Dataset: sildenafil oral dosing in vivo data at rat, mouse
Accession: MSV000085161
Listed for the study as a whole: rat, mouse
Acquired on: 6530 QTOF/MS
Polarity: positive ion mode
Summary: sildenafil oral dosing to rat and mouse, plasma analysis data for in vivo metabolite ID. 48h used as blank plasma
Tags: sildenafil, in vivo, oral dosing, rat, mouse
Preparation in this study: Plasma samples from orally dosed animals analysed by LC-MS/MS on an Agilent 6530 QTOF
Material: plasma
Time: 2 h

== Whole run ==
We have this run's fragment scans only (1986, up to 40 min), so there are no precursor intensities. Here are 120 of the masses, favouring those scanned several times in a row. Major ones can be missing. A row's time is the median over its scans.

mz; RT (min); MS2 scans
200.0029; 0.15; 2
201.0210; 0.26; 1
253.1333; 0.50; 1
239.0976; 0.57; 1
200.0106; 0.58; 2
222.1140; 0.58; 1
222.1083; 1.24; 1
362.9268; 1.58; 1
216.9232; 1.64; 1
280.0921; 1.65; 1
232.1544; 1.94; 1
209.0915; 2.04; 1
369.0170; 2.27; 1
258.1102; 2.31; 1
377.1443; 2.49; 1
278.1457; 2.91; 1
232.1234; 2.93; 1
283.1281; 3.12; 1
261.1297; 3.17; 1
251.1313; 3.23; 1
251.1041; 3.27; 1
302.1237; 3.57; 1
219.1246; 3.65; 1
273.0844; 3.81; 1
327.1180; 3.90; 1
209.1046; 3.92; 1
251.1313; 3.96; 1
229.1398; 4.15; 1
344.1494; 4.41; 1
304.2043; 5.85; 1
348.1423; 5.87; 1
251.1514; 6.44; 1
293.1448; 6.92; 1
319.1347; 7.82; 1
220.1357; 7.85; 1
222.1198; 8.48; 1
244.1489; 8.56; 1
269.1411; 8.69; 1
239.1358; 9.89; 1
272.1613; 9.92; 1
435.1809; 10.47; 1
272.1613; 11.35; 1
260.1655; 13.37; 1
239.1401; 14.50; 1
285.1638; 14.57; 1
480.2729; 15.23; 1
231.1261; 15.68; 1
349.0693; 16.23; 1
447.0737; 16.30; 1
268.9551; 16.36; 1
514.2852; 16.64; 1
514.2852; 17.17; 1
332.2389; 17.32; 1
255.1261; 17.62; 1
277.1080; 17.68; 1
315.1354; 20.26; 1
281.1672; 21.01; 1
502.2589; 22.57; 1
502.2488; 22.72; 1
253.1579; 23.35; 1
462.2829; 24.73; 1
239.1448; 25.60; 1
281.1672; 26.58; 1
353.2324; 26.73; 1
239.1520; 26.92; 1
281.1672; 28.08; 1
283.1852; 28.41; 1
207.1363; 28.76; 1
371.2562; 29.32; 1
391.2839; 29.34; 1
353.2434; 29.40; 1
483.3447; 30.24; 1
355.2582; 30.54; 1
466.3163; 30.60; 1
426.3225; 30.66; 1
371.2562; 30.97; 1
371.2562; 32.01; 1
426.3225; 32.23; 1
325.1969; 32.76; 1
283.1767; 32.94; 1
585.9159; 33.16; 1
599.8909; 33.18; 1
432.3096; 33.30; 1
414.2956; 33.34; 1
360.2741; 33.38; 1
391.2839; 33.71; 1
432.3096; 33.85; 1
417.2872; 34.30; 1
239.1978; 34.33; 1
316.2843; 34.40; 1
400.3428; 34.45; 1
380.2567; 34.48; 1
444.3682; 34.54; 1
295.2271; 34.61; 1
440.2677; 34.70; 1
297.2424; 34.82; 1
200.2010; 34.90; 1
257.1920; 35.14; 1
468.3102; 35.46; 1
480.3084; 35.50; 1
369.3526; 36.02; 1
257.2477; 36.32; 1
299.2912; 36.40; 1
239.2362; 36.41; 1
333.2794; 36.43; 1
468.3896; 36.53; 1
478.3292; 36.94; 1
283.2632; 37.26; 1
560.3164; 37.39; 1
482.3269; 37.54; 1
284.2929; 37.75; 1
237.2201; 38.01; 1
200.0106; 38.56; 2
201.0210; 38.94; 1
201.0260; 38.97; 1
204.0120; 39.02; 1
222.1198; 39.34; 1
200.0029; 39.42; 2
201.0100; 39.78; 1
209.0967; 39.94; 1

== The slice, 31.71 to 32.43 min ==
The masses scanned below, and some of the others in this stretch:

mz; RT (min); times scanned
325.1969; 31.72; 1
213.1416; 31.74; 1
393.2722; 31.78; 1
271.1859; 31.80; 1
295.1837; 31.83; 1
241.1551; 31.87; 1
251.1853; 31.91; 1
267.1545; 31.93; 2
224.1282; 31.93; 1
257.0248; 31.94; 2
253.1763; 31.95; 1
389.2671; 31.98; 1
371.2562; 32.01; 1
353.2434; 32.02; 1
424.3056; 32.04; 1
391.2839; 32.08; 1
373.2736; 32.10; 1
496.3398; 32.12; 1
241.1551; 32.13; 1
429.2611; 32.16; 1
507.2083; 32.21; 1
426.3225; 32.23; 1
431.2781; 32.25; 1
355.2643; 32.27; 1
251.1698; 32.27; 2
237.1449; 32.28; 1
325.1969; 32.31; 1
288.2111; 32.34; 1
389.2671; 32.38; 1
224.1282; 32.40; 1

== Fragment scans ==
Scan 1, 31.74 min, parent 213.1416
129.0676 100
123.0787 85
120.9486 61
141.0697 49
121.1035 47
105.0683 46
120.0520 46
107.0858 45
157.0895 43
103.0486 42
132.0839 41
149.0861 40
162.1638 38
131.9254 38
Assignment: Small ions: 107.0858 C8H11+.

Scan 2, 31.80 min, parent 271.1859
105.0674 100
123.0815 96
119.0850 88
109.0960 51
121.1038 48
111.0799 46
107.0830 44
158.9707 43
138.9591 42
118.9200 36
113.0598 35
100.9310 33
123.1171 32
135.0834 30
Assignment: Small ions: 123.1171 C9H15+.

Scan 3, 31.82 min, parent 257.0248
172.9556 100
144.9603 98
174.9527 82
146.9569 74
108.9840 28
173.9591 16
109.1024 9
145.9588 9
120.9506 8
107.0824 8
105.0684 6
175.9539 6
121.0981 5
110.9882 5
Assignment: Reads as inorganic or metal-containing ion. Confidence 0.80.

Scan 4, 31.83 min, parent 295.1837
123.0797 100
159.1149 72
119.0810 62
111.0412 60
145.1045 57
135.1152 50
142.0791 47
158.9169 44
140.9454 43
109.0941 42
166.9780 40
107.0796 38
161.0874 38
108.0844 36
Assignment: Unassigned.

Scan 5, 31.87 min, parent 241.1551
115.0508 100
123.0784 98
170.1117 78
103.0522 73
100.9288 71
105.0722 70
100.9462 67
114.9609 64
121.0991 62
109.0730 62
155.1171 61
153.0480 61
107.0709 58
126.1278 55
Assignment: Ion formula probably C12H21N2O3+. A better scan would help confirm this. Much of the strong signal is not assigned to this ion.

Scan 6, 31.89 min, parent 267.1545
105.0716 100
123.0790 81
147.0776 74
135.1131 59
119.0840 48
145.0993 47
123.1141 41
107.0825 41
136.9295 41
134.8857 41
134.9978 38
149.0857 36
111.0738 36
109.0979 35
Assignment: Mass differences fit C5H8O4 to 135.1131. Small ions: 135.1131 C5H15N2O2+.

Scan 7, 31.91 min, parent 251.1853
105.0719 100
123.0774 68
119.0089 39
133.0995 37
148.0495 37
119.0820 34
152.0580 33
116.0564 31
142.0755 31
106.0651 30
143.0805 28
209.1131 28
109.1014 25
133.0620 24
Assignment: Ion formula probably C12H27O5+. This spectrum alone may not be enough to confirm it. Much of the strong signal is not assigned to this ion.

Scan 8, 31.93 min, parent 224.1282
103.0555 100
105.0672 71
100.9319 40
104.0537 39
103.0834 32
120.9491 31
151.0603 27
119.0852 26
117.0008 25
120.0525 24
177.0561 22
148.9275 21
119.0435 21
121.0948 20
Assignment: Ion formula probably C12H18NO3+. Much of the strong signal is not assigned to this ion.

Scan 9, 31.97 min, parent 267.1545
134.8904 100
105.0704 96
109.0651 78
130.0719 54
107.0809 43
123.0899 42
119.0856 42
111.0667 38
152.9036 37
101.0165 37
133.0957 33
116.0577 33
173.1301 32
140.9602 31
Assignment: Small ions: 119.0856 C9H11+, 111.0667 C4H7N4+, 109.0651 C7H9O+, 105.0704 C8H9+.

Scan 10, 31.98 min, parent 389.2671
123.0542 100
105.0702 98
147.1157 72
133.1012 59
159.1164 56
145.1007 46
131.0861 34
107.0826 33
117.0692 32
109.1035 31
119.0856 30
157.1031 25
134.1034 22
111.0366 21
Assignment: Fragment formulas: 159.1164 C12H15+, 133.1012 C10H13+, 105.0702 C8H9+. Ion formula probably C24H37O4+.

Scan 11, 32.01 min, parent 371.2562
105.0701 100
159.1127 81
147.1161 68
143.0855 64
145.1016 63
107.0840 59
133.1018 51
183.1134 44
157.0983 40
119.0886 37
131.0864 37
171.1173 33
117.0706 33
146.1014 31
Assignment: Small ions: 159.1127 C7H15N2O2+, 145.1016 C11H13+, 143.0855 C11H11+, 133.1018 C10H13+, 105.0701 C8H9+.

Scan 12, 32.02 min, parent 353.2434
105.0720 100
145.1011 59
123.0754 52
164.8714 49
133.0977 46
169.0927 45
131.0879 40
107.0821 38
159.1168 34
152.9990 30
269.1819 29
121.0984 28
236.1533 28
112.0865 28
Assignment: Fragment formulas: 145.1011 C11H13+, 133.0977 C5H13N2O2+. Ion formula probably C19H33N2O4+. Much of the strong signal is not assigned to this ion.

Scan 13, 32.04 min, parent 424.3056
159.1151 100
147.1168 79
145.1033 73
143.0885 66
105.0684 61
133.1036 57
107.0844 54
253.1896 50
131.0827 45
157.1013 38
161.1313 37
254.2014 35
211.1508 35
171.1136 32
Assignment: Fragments: 157.1013 C12H13+, 147.1168 C11H15+. Composition C24H42NO5+; not identified further. Much of the strong signal is not assigned to this ion.

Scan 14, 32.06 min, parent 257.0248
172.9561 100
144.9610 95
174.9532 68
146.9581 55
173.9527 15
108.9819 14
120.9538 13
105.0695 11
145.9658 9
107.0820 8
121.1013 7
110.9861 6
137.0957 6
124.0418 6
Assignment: Reads as inorganic or metal-containing ion. Confidence 0.80.

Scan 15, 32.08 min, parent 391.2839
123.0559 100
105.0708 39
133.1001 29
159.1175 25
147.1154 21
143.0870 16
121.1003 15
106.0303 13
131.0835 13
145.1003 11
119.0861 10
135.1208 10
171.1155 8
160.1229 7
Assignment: Composition C24H39O4+; not identified further. A better scan would help confirm this.

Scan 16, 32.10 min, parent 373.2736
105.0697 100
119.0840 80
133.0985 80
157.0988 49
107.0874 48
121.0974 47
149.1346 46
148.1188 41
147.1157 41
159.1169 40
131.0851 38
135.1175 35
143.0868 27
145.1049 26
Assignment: Assigned product ions: 159.1169 C12H15+, 135.1175 C10H15+, 131.0851 C10H11+, 105.0697 C8H9+. Composition C24H37O3+; not identified further. Much of the strong signal is not assigned to this ion.

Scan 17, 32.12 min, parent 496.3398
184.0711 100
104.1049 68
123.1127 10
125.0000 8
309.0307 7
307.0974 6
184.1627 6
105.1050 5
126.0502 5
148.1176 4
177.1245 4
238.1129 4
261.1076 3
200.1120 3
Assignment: Composition C24H51NO7P+; not identified further.

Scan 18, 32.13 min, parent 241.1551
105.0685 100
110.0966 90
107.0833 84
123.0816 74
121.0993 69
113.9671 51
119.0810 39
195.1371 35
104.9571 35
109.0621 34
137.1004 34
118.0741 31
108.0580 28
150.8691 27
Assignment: Composition C12H21N2O3+; not identified further. A better scan would help confirm this. Much of the strong signal is not assigned to this ion.

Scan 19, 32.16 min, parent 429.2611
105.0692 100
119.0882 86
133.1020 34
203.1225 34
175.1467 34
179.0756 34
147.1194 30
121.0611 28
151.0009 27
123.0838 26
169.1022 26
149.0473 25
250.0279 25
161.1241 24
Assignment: Fragments: 169.1022 C13H13+, 151.0009 C5H4NaO4+, 133.1020 C10H13+, 105.0692 C8H9+. Ion formula probably C24H38NaO5+. Much of the strong signal is not assigned to this ion.

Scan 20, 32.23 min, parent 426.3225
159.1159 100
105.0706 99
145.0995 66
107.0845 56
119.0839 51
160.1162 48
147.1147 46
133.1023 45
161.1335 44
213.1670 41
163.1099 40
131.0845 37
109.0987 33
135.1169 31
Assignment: Ion formula probably C24H44NO5+. Much of the strong signal is not assigned to this ion.

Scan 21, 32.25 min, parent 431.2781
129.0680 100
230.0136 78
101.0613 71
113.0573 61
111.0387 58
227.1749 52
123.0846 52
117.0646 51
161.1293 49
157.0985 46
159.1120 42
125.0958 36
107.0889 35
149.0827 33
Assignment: Ion formula probably C24H40NaO5+. This ion alone may not settle the call. Much of the strong signal is not assigned to this ion.

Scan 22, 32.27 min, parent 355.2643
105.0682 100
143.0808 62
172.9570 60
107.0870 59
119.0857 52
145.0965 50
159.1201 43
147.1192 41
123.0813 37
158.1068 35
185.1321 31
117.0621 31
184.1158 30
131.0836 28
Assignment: Ion formula probably C24H35O2+. A better scan would help confirm this. Much of the strong signal is not assigned to this ion.

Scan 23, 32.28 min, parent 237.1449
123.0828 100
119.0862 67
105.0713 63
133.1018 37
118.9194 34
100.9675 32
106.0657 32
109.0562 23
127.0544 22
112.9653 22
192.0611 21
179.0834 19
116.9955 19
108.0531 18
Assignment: Unassigned.

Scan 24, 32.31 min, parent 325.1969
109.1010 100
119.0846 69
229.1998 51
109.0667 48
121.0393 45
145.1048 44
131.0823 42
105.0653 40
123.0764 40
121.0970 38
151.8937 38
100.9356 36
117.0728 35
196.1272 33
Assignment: Small ions: 121.0970 C4H13N2O2+, 109.1010 C8H13+.

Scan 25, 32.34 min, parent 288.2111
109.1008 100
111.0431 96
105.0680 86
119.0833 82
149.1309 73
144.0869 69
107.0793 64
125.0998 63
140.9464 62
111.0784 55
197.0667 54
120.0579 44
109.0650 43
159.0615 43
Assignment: No annotation.

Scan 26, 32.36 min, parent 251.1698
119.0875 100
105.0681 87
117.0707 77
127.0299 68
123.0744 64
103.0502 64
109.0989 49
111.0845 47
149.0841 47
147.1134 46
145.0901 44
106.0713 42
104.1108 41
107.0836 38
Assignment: Small ions: 103.0502 C3H7N2O2+.

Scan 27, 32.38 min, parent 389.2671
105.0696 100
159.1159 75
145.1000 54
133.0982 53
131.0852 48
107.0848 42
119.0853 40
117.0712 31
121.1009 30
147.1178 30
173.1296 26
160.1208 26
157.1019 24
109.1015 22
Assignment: Small ions: 121.1009 C9H13+, 119.0853 C9H11+, 109.1015 C8H13+, 105.0696 C8H9+.

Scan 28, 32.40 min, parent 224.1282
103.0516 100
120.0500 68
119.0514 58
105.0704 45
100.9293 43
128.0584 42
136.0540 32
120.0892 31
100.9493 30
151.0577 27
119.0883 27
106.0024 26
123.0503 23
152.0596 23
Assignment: Ion formula probably C12H18NO3+. Much of the strong signal is not assigned to this ion.

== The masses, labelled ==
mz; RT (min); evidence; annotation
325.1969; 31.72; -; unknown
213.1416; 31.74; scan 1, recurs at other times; unknown (perhaps background, or a peak's tail)
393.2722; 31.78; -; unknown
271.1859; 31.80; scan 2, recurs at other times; unknown (perhaps background, or a peak's tail)
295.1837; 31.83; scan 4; unknown
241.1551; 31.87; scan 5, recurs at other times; tentatively C12H21N2O3+ (the spectrum may be mixed) (perhaps background, or a peak's tail)
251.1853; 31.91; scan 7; tentatively C12H27O5+ (the spectrum may be mixed)
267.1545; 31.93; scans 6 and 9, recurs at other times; unknown (perhaps background, or a peak's tail)
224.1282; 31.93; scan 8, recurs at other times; tentatively C12H18NO3+ (the spectrum may be mixed) (perhaps background, or a peak's tail)
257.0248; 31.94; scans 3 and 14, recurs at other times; probably an inorganic or metal-containing ion (perhaps background, or a peak's tail)
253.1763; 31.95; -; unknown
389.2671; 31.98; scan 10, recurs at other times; tentatively C24H37O4+ (perhaps background, or a peak's tail)
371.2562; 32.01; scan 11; unknown
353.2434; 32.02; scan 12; tentatively C19H33N2O4+ (the spectrum may be mixed)
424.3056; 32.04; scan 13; probably C24H42NO5+ (the spectrum may be mixed)
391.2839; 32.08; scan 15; probably C24H39O4+
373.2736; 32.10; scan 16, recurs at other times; probably C24H37O3+ (the spectrum may be mixed) (perhaps background, or a peak's tail)
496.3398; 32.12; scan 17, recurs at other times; probably C24H51NO7P+ (perhaps background, or a peak's tail)
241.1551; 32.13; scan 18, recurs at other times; probably C12H21N2O3+ (the spectrum may be mixed) (perhaps background, or a peak's tail)
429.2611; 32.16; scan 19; tentatively C24H38NaO5+ (the spectrum may be mixed)
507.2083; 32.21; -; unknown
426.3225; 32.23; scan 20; tentatively C24H44NO5+ (the spectrum may be mixed)
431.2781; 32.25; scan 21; tentatively C24H40NaO5+ (the spectrum may be mixed)
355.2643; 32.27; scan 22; tentatively C24H35O2+ (the spectrum may be mixed)
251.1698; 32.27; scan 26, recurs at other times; unknown (perhaps background, or a peak's tail)
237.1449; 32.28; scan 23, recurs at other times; unknown (perhaps background, or a peak's tail)
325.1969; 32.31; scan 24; unknown
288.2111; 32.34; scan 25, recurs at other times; unknown (perhaps background, or a peak's tail)
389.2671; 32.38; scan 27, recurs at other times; unknown (perhaps background, or a peak's tail)
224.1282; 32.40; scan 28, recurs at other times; tentatively C12H18NO3+ (the spectrum may be mixed) (perhaps background, or a peak's tail)